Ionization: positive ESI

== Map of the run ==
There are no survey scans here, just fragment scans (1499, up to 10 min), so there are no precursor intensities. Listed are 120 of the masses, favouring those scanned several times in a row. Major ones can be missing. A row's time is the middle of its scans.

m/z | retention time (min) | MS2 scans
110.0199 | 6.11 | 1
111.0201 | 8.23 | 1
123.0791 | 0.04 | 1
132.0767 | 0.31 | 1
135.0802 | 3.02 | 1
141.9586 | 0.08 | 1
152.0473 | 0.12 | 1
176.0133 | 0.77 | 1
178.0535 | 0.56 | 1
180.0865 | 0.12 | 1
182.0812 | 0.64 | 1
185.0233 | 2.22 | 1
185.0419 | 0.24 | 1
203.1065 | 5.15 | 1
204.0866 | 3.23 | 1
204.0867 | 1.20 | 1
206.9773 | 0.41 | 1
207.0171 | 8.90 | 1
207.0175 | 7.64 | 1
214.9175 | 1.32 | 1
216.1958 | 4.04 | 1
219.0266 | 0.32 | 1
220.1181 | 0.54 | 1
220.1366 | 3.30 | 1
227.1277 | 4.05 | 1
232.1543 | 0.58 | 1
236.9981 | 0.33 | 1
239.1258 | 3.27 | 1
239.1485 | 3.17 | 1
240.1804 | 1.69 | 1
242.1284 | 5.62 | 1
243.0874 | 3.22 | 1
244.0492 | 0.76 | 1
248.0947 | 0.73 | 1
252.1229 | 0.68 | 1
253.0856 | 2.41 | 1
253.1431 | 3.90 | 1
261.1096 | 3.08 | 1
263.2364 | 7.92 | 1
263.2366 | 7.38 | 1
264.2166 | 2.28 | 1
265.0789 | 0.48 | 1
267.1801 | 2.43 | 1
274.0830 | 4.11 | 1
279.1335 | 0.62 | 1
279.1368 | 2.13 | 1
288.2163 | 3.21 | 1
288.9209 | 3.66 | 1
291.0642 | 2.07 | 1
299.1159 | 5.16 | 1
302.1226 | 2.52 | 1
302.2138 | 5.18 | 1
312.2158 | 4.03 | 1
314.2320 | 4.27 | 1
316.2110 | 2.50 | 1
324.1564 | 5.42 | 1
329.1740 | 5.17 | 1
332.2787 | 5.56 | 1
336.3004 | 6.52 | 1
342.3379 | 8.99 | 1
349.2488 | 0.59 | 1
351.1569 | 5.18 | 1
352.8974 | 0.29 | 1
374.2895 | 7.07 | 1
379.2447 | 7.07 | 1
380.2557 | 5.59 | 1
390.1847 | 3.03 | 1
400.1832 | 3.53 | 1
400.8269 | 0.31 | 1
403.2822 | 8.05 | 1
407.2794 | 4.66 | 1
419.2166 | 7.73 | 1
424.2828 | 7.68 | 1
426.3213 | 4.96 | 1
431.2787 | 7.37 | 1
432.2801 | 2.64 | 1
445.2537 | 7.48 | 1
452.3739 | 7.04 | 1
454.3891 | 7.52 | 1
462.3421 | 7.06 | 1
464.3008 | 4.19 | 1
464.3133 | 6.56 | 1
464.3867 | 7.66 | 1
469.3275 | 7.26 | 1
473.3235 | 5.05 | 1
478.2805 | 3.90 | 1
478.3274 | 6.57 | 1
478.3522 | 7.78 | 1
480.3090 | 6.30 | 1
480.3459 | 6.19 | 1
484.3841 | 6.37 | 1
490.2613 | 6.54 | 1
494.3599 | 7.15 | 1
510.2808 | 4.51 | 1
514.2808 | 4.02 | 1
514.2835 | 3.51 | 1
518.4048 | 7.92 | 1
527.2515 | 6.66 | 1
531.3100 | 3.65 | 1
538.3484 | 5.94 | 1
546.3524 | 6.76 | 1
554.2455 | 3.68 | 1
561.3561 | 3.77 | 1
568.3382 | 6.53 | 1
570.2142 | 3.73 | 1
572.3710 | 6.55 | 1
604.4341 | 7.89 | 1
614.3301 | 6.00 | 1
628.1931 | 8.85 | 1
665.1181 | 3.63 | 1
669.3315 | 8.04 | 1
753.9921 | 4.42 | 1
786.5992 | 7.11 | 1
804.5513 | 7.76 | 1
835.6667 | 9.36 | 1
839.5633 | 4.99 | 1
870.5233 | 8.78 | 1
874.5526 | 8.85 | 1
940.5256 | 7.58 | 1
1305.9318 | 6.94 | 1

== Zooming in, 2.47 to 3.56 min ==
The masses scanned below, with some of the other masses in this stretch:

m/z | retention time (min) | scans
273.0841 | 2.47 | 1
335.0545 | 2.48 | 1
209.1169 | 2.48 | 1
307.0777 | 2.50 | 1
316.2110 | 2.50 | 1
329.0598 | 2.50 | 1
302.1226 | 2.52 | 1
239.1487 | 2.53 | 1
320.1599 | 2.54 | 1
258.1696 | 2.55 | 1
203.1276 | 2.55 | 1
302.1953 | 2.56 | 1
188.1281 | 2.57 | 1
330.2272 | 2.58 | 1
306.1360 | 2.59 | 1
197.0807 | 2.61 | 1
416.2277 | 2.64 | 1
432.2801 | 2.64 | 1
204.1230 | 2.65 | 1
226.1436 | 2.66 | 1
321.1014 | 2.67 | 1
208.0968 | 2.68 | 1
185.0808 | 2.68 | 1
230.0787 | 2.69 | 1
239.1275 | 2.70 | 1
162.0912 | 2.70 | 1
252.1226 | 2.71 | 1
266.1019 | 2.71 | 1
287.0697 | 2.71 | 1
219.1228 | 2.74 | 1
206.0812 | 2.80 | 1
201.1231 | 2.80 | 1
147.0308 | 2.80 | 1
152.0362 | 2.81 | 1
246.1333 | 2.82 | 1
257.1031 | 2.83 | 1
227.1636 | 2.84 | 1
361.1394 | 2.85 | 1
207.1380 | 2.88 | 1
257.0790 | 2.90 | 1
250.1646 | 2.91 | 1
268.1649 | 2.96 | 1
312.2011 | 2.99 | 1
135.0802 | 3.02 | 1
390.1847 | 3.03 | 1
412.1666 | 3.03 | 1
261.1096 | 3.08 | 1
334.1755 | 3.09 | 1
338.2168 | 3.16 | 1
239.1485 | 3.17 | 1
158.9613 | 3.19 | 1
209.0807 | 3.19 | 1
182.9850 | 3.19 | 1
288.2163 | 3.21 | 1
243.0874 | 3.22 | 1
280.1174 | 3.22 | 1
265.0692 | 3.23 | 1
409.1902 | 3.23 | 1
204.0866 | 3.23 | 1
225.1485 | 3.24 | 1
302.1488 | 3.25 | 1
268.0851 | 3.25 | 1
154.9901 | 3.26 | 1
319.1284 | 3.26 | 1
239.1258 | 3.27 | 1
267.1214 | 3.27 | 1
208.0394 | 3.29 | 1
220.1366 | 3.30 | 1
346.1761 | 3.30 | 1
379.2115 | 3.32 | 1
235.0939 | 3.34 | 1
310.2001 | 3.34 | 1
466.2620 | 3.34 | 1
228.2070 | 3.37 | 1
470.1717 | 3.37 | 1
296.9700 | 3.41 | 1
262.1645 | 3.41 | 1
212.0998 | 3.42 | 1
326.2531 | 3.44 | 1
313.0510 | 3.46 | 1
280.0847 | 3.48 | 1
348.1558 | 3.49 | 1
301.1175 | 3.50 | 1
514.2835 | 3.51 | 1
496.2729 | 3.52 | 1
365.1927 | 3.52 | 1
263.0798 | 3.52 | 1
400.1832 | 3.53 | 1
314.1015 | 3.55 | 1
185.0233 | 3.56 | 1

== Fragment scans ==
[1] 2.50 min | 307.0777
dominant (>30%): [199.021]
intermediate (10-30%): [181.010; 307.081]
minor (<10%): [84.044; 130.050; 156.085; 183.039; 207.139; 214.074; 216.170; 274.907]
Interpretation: Ion C13H16NaO7+, likely [M+Na]+ of C13H16O7; structure open. This ion alone may not settle the call.
Peaks: 181.010 = C6H6NaO5+; 199.021 = C6H8NaO6+; 307.081 = precursor

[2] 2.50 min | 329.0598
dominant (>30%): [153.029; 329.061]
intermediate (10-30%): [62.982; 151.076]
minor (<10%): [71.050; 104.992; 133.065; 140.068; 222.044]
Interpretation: Comes out with scan 1, and the two masses fit one molecule, C13H16O7, as [M+Na]+ there and [M+2Na-H]+ here. Without that clue: Losses from the precursor: C6H8O6 to 153.029. Fragments with one fitting formula: 153.029 C6H5N2O3+, 71.050 C4H7O+.

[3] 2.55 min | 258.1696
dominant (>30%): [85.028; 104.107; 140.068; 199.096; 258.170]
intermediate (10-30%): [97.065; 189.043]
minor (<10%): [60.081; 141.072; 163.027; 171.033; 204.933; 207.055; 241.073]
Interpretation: CAR 6:1, C13H23NO4, [M+H]+; acylcarnitine by its class-specific fragments.
Peaks: 60.081 = C3H10N+; 85.028 = C4H5O2+; 97.065 = C6H9O+; 104.107 = C5H14NO+; 199.096 = C10H15O4+ (loss of C3H9N); 258.170 = precursor

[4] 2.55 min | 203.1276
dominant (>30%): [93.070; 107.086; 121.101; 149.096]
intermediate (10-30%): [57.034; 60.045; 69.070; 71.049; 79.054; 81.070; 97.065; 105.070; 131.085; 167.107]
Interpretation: Ion C10H19O4+, likely [M+H]+ of C10H18O4; structure open.
Peaks: 57.034 = C3H5O+; 69.070 = C5H9+; 71.049 = C4H7O+; 79.054 = C6H7+; 81.070 = C6H9+; 93.070 = C7H9+; 97.065 = C6H9O+; 105.070 = C8H9+; 107.086 = C8H11+; 121.101 = C9H13+; 131.085 = C10H11+; 149.096 = C10H13O+ (loss of 3 H2O); 167.107 = C10H15O2+ (loss of 2 H2O)

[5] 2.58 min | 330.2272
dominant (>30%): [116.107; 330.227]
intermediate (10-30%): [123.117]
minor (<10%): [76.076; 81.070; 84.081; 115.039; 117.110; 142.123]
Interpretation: Ion C17H32NO5+, likely [M+H]+ of C17H31NO5; structure open. Likely class: Fatty Acyls.
Peaks: 76.076 = C3H10NO+; 81.070 = C6H9+; 84.081 = C5H10N+; 115.039 = C5H7O3+; 116.107 = C6H14NO+; 123.117 = C9H15+; 142.123 = C8H16NO+; 330.227 = precursor
Chance of each structure for C17H31NO5 [M+H]+: COCCN1C(C)(C)CC(OC(=O)CCCC(=O)O)CC1(C)C (in silico): 0.09; COCCN1C(C)(C)CC(OC(=O)CCC(=O)OC)CC1(C)C (in silico): 0.06; none of these: 0.85

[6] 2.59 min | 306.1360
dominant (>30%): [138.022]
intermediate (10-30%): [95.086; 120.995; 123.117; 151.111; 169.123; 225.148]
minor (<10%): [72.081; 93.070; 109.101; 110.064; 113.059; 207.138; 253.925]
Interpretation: Composition C13H24NO5S+; not identified further.
Peaks: 72.081 = C4H10N+; 93.070 = C7H9+; 95.086 = C7H11+; 109.101 = C8H13+; 113.059 = C6H9O2+; 120.995 = C3H5O3S+; 123.117 = C9H15+; 138.022 = C3H8NO3S+; 151.111 = C10H15O+; 169.123 = C10H17O2+; 207.138 = C13H19O2+; 225.148 = C13H21O3+ (loss of H3NO2S)

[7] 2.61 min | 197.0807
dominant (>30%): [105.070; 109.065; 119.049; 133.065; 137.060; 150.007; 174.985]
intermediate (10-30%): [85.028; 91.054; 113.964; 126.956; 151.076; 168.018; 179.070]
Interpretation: Composition C10H13O4+; not identified further.
Peaks: 85.028 = C4H5O2+; 91.054 = C7H7+; 105.070 = C8H9+ (loss of C2H4O4); 109.065 = C7H9O+ (loss of C3H4O3); 119.049 = C8H7O+ (loss of C2H6O3); 133.065 = C9H9O+ (loss of CH2O2 + H2O); 137.060 = C8H9O2+ (loss of C2H4O2); 151.076 = C9H11O2+ (loss of CH2O2); 179.070 = C10H11O3+ (loss of H2O)

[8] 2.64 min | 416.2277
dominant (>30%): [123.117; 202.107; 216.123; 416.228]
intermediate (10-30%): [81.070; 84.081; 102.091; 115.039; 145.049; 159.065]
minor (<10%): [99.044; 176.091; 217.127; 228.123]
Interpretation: Ion C20H34NO8+, likely [M+H]+ of C20H33NO8; structure open.
Peaks: 81.070 = C6H9+; 84.081 = C5H10N+; 99.044 = C5H7O2+; 102.091 = C5H12NO+; 115.039 = C5H7O3+; 123.117 = C9H15+; 145.049 = C6H9O4+; 159.065 = C7H11O4+; 202.107 = C9H16NO4+; 216.123 = C10H18NO4+; 416.228 = precursor

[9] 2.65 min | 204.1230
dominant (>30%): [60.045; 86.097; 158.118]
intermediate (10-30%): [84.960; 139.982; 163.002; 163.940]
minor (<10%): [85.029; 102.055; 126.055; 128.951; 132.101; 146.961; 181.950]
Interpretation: Composition C9H18NO4+; not identified further.
Peaks: 60.045 = C2H6NO+; 85.029 = C4H5O2+; 86.097 = C5H12N+; 132.101 = C6H14NO2+ (loss of C3H4O2); 158.118 = C8H16NO2+ (loss of CH2O2)

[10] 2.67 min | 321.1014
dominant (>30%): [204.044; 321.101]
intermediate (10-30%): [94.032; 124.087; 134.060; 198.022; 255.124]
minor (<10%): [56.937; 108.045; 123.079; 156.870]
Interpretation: C14H16N4O3S, [M+H]+: N4-Acetylsulfamethazine or an isomer (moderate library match). CC(O)=Nc1ccc(S(=O)(=O)Nc2nc(C)cc(C)n2)cc1.
Peaks: 123.079 = C6H9N3+•; 124.087 = C6H10N3+; 134.060 = C8H8NO+; 198.022 = C8H8NO3S+; 204.044 = C6H10N3O3S+; 255.124 = C14H15N4O+ (loss of H2O2S); 321.101 = precursor

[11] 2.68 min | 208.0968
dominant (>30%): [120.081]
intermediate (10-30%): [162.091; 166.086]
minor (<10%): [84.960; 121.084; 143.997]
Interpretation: [M+H]+ of N-acetylphenylalanine (C11H13NO3); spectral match. CC(=O)NC(Cc1ccccc1)C(=O)O.
Peaks: 120.081 = C8H10N+ phenylalanine immonium; 162.091 = C10H12NO+ (loss of CH2O2); 166.086 = C9H12NO2+ (loss of C2H2O)

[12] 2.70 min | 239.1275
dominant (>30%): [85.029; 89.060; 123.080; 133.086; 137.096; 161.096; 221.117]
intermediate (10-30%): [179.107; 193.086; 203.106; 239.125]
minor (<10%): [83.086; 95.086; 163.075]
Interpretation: Ion C13H19O4+, likely [M+H]+ of C13H18O4; structure open.
Peaks: 83.086 = C6H11+; 85.029 = C4H5O2+; 89.060 = C4H9O2+; 95.086 = C7H11+; 123.080 = C8H11O+; 133.086 = C6H13O3+; 137.096 = C9H13O+; 161.096 = C11H13O+ (loss of C2H6O3); 163.075 = C10H11O2+ (loss of C3H8O2); 179.107 = C11H15O2+ (loss of C2H4O2); 193.086 = C11H13O3+ (loss of C2H6O); 203.106 = C13H15O2+ (loss of 2 H2O); 221.117 = C13H17O3+ (loss of H2O); 239.125 = precursor
Chance of each structure for C13H18O4 [M+H]+: 4-hydroxy-4-(4-methoxy-2,5-dimethylphenyl)butanoic acid, COc1cc(C)c(C(O)CCC(=O)O)cc1C: 0.24; none of these: 0.76

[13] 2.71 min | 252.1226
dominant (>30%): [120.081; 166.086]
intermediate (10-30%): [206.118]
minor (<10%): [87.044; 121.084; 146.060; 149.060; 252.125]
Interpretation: Ion C13H18NO4+, likely [M+H]+ of C13H17NO4; structure open.
Peaks: 87.044 = C4H7O2+; 120.081 = C8H10N+; 146.060 = C9H8NO+; 166.086 = C9H12NO2+ (loss of C4H6O2); 206.118 = C12H16NO2+ (loss of CH2O2); 252.125 = precursor

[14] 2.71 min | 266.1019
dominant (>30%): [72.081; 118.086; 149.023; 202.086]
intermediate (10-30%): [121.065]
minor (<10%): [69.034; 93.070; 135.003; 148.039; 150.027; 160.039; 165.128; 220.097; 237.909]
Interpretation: Ion C13H16NO5+, likely [M+H]+ of C13H15NO5; structure open.
Peaks: 69.034 = C4H5O+; 72.081 = C4H10N+; 118.086 = C5H12NO2+; 121.065 = C8H9O+; 148.039 = C8H6NO2+; 149.023 = C8H5O3+; 160.039 = C9H6NO2+; 202.086 = C12H12NO2+ (loss of CH2O2 + H2O); 220.097 = C12H14NO3+ (loss of CH2O2)
Chance of each structure for C13H15NO5 [M+H]+: 2-(1-carboxybutylcarbamoyl)benzoic acid, CCCC(NC(=O)c1ccccc1C(=O)O)C(=O)O: 0.18; 2-[(1-carboxy-2-methylpropyl)carbamoyl]benzoic acid, CC(C)C(NC(=O)c1ccccc1C(=O)O)C(=O)O: 0.10; none of these: 0.72

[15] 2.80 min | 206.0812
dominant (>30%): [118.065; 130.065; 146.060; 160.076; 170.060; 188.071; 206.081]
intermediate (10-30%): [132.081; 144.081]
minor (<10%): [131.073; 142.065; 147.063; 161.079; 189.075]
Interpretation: C11H11NO3, seen as [M+H]+. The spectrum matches Indolelactic acid, O=C(O)C(O)Cc1c[nH]c2ccccc12 (MSI level 2).
Peaks: 118.065 = C8H8N+ from *c1c[nH]c2ccccc12; 130.065 = C9H8N+ indolylmethyl (quinolinium); 132.081 = C9H10N+ from *Cc1c[nH]c2ccccc12; 142.065 = C10H8N+ (loss of CH2O2 + H2O); 144.081 = C10H10N+ (loss of CH2O3); 146.060 = C9H8NO+ (loss of C2H4O2); 160.076 = C10H10NO+ (loss of CH2O2); 170.060 = C11H8NO+ (loss of 2 H2O); 188.071 = C11H10NO2+ (loss of H2O); 206.081 = precursor

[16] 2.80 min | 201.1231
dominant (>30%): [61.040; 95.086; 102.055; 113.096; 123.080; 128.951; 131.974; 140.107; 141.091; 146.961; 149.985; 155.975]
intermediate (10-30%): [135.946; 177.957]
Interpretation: Ion C9H17N2O3+, likely [M+H]+ of C9H16N2O3; structure open.
Peaks: 95.086 = C7H11+; 102.055 = C4H8NO2+ (loss of C5H9NO); 113.096 = C7H13O+ (loss of C2H4N2O2); 123.080 = C8H11O+ (loss of CH6N2O2); 140.107 = C8H14NO+ (loss of CH3NO2); 141.091 = C8H13O2+ (loss of CH4N2O)
Chance of each structure for C9H16N2O3 [M+H]+: 4-[(carbamoylamino)methyl]cyclohexane-1-carboxylic acid, NC(=O)NCC1CCC(C(=O)O)CC1: 0.05; C=CCC(C(=O)NC(N)=O)C(C)CO (in silico): 0.05; none of these: 0.90

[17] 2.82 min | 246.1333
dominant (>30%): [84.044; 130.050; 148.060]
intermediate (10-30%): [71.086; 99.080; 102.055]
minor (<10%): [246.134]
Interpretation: C11H19NO5, seen as [M+H]+. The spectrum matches Glu-C6:0, CCCCCC(=O)NC(CCC(=O)O)C(=O)O (MSI level 2).
Peaks: 84.044 = C4H6NO+; 99.080 = C6H11O+ from *C(=O)CCCCC; 102.055 = C4H8NO2+; 130.050 = C5H8NO3+; 148.060 = C5H10NO4+ from *NC(CCC(=O)O)C(=O)O; 246.134 = precursor

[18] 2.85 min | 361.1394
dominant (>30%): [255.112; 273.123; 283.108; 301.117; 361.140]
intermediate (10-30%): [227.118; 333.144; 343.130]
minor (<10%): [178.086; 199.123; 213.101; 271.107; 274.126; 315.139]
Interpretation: Ion C18H21N2O6+, likely [M+H]+ of C18H20N2O6; structure open.
Peaks: 178.086 = C10H12NO2+; 199.123 = C13H15N2+; 213.101 = C13H13N2O+; 227.118 = C14H15N2O+; 255.112 = C15H15N2O2+; 271.107 = C15H15N2O3+ (loss of C3H6O3); 273.123 = C15H17N2O3+ (loss of C3H4O3); 283.108 = C16H15N2O3+ (loss of C2H6O3); 301.117 = C16H17N2O4+ (loss of C2H4O2); 333.144 = C17H21N2O5+ (loss of CO); 343.130 = C18H19N2O5+ (loss of H2O); 361.140 = precursor
Chance of each structure for C18H20N2O6 [M+H]+: CC1=C(CCC(=O)O)C(=Cc2[nH]c(C=O)c(C)c2CCC(=O)O)NC1=O (in silico): 0.09; Cc1c(-c2[nH]c(C=O)c(CCC(=O)O)c2C)[nH]c(C=O)c1CCC(=O)O (in silico): 0.03; Cc1c(C=O)[nH]c(-c2[nH]c(C=O)c(C)c2CCC(=O)O)c1CCC(=O)O (in silico): 0.03; none of these: 0.85

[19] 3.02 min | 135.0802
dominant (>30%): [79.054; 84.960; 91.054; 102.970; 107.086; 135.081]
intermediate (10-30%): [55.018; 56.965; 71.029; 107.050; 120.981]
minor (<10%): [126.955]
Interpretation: Composition C9H11O+; not identified further.

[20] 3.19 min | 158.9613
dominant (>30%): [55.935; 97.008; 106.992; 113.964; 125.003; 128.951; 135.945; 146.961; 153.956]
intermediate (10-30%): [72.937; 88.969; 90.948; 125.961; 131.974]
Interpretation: Reads as salt cluster ion.

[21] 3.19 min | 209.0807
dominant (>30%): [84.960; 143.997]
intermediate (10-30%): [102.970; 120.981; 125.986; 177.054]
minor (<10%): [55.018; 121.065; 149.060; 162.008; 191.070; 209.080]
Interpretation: Ion formula probably C11H13O4+. The call may need more than this one scan. Much of the strong signal is not assigned to this ion.

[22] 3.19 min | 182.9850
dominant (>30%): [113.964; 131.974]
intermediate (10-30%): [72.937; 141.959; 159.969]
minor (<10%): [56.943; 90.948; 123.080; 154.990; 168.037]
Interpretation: Reads as inorganic or metal-containing ion.

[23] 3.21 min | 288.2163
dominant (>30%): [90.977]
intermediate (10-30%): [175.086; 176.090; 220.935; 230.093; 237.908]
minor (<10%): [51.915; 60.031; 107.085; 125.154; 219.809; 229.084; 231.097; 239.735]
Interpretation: Reads as inorganic or metal-containing ion. This scan alone may not settle the call.

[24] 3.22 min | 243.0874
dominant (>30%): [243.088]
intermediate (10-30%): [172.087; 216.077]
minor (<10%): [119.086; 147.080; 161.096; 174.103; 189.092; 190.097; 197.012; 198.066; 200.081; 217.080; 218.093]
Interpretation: Level 2: lumichrome | C12H10N4O2 | [M+H]+ | Cc1cc2nc3nc(O)nc(O)c3nc2cc1C.
Peaks: 172.087 = C10H10N3+ (loss of C2HNO2); 198.066 = C11H8N3O+ (loss of CH3NO); 200.081 = C11H10N3O+ (loss of HNCO); 216.077 = C11H10N3O2+ (loss of HCN); 243.088 = precursor

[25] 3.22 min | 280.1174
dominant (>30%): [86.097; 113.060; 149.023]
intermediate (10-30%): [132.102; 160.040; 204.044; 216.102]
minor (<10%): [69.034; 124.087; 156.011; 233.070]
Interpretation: Tentatively 2-[[(1S)-1-carboxy-3-methylbutyl]carbamoyl]benzoic acid, CC(C)CC(NC(=O)c1ccccc1C(=O)O)C(=O)O or a related isomer (C14H17NO5, [M+H]+).
Peaks: 86.097 = C5H12N+; 113.060 = C6H9O2+; 132.102 = C6H14NO2+; 149.023 = C8H5O3+; 160.040 = C9H6NO2+; 216.102 = C13H14NO2+ (loss of CH2O2 + H2O)

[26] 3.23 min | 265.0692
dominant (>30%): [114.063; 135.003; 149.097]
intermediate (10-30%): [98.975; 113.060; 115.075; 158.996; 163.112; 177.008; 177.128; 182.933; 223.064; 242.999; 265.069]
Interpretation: Comes out with scan 24, and together they fit one molecule, C12H10N4O2, as [M+H]+ there and [M+Na]+ here. That would make the ion C12H10N4NaO2+.

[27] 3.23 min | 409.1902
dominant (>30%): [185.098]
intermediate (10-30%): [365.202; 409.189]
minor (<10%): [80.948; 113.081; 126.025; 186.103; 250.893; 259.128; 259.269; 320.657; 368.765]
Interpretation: Losses from the precursor: CO2 to 365.202. Ranked ion formulas (unconfirmed): C19H29N4O4S+ 0.12.

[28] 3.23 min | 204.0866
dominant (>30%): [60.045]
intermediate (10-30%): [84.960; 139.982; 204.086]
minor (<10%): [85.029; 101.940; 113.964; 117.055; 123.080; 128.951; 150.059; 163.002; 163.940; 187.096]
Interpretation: Ion formula probably C8H14NO5+. This scan alone may not settle the call.
Peaks: 60.045 = C2H6NO+; 204.086 = precursor

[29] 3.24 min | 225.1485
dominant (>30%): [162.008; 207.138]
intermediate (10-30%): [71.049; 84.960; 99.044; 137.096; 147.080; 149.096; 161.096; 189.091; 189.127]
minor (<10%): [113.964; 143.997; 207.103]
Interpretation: Ion C13H21O3+, likely [M+H]+ of C13H20O3; structure open.
Peaks: 71.049 = C4H7O+; 99.044 = C5H7O2+; 137.096 = C9H13O+ (loss of C4H8O2); 147.080 = C10H11O+; 149.096 = C10H13O+ (loss of C3H8O2); 161.096 = C11H13O+; 189.127 = C13H17O+ (loss of 2 H2O); 207.138 = C13H19O2+ (loss of H2O)

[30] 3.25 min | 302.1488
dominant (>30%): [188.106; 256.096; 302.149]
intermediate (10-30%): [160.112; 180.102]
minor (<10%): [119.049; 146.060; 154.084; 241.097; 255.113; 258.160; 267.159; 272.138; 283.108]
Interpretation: Losses from the precursor: CH2O to 272.138. Fragments with one fitting formula: 160.112 C11H14N+.

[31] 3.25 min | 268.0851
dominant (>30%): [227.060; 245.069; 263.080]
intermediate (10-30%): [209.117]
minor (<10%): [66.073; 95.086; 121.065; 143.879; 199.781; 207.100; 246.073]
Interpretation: Fragments with one fitting formula: 121.065 C8H9O+, 95.086 C7H11+.

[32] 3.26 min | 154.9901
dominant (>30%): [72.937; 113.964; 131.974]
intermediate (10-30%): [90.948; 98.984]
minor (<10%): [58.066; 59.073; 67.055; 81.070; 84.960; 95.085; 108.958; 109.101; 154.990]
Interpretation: Reads as inorganic or metal-containing ion.

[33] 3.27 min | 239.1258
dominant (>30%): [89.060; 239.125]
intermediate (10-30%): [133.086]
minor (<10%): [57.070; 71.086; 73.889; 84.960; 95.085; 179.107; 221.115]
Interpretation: Fragments with one fitting formula: 133.086 C6H13O3+, 95.085 C7H11+, 89.060 C4H9O2+, 71.086 C5H11+, 57.070 C4H9+. Ranked ion formulas (unconfirmed): C11H20NaO4+ 0.14.

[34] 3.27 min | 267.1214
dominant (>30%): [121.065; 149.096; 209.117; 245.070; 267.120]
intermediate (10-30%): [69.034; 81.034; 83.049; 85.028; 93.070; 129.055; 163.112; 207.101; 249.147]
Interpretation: Losses from the precursor: C2H4O2 to 207.101, C6H10O4 to 121.065. Fragments with one fitting formula: 163.112 C11H15O+, 149.096 C10H13O+, 129.055 C6H9O3+, 121.065 C8H9O+, 93.070 C7H9+, 85.028 C4H5O2+, 83.049 C5H7O+, 81.034 C5H5O+, 69.034 C4H5O+. Ranked ion formulas (unconfirmed): C14H19O5+ 0.18.

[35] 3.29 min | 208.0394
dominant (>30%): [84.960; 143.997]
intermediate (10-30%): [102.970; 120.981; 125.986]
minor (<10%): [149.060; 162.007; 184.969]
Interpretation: Reads as calcium adduct ion (CaC7H10N3O2+).

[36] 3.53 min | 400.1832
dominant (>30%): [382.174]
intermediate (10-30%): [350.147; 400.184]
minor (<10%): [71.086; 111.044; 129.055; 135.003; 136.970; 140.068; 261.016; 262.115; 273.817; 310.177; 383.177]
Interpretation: Losses from the precursor: H2O to 382.174. Ranked ion formulas (unconfirmed): C19H27N3NaO5+ 0.10.

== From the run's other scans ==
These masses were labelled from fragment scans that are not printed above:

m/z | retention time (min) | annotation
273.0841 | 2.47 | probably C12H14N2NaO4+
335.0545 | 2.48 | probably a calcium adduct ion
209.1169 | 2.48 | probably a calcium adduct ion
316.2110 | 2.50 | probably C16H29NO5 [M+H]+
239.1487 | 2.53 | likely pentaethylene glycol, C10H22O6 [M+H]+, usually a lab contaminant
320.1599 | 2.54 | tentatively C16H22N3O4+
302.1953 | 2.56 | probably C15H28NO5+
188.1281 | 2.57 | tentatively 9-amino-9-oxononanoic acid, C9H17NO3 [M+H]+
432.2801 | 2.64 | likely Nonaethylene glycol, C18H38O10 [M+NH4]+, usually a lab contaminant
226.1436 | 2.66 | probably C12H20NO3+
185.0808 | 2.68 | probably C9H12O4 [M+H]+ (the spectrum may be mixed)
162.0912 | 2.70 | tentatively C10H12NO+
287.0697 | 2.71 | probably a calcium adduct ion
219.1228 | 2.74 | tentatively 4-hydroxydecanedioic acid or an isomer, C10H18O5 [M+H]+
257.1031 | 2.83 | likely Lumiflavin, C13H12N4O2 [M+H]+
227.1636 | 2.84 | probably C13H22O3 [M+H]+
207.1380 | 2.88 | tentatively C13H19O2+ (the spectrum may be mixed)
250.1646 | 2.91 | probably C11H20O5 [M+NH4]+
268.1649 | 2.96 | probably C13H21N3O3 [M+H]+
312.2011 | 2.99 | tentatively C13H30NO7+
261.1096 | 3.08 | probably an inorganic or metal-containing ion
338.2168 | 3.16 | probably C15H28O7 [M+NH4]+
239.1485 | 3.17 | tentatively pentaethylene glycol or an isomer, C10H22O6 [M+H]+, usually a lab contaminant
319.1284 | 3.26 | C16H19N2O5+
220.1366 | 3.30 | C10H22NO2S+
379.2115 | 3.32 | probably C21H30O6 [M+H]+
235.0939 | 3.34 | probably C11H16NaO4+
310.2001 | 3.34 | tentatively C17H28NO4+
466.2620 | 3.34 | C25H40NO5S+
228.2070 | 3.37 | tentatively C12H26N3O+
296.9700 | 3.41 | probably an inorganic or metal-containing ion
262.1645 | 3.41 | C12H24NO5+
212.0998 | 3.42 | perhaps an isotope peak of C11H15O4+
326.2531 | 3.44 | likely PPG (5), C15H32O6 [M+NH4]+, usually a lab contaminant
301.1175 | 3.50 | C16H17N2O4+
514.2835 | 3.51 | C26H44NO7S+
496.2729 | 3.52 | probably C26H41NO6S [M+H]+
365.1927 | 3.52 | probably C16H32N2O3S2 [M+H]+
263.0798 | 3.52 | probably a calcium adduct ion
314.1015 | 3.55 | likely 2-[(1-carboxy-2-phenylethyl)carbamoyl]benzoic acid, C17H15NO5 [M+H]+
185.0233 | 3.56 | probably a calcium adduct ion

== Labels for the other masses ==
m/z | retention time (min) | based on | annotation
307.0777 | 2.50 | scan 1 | probably C13H16O7 [M+Na]+
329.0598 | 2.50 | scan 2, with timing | probably [M+2Na-H]+ of the molecule that gives 307.0777 (C13H16O7)
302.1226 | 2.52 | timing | probably [M+NH4]+ of the molecule that gives 307.0777 (C13H16O7)
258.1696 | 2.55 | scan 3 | CAR 6:1, C13H23NO4 [M+H]+
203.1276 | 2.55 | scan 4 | probably C10H18O4 [M+H]+
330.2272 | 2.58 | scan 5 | probably C17H31NO5 [M+H]+
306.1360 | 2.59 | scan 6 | C13H24NO5S+
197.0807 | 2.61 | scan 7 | C10H13O4+
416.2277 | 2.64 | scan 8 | probably C20H33NO8 [M+H]+
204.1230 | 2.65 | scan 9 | C9H18NO4+
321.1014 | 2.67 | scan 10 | tentatively N4-Acetylsulfamethazine or an isomer, C14H16N4O3S [M+H]+
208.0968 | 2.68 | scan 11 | putatively N-acetylphenylalanine, C11H13NO3 [M+H]+
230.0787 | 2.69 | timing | probably [M+Na]+ of the molecule that gives 208.0968 (putatively N-acetylphenylalanine)
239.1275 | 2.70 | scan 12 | probably C13H18O4 [M+H]+
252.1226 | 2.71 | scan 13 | probably C13H17NO4 [M+H]+
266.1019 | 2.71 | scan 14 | probably C13H15NO5 [M+H]+
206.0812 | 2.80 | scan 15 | putatively Indolelactic acid, C11H11NO3 [M+H]+
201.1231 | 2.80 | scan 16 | probably C9H16N2O3 [M+H]+
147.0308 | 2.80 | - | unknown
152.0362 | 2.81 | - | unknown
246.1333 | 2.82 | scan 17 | putatively Glu-C6:0, C11H19NO5 [M+H]+
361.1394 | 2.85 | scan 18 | probably C18H20N2O6 [M+H]+
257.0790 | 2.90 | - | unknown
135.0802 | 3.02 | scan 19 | probably C9H11O+
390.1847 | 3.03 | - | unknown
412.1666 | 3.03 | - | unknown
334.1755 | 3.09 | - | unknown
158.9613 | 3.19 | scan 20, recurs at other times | probably a salt cluster ion (perhaps background, or a peak's tail)
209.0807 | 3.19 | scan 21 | tentatively C11H13O4+ (the spectrum may be mixed)
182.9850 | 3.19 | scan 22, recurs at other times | probably an inorganic or metal-containing ion (perhaps background, or a peak's tail)
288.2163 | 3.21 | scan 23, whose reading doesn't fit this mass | unknown
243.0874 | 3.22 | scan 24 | putatively lumichrome, C12H10N4O2 [M+H]+
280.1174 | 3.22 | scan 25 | tentatively 2-[[(1S)-1-carboxy-3-methylbutyl]carbamoyl]benzoic acid or an isomer, C14H17NO5 [M+H]+
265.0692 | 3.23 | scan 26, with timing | probably [M+Na]+ of the molecule that gives 243.0874 (putatively lumichrome)
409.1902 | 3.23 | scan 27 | unknown
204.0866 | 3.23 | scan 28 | tentatively C8H14NO5+
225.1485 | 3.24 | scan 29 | probably C13H20O3 [M+H]+
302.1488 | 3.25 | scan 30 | unknown
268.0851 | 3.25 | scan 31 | unknown
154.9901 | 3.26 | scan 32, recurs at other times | probably an inorganic or metal-containing ion (perhaps background, or a peak's tail)
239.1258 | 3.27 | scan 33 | unknown
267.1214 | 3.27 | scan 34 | unknown
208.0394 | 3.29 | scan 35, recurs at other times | probably a calcium adduct ion (perhaps background, or a peak's tail)
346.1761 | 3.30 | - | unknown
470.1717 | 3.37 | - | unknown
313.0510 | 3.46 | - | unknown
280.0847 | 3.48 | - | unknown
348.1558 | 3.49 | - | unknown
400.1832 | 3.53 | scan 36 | unknown

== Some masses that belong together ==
- At 2.50 min, 3 masses probably come from one molecule, C13H16O7: 307.0777 [M+Na]+, 302.1226 [M+NH4]+ and 329.0598 [M+2Na-H]+.
- At 2.68 min, 2 masses probably come from one molecule, putatively N-acetylphenylalanine (C11H13NO3): 208.0968 [M+H]+ and 230.0787 [M+Na]+.
- At 3.22 min, 2 masses probably come from one molecule, putatively lumichrome (C12H10N4O2): 243.0874 [M+H]+ and 265.0692 [M+Na]+.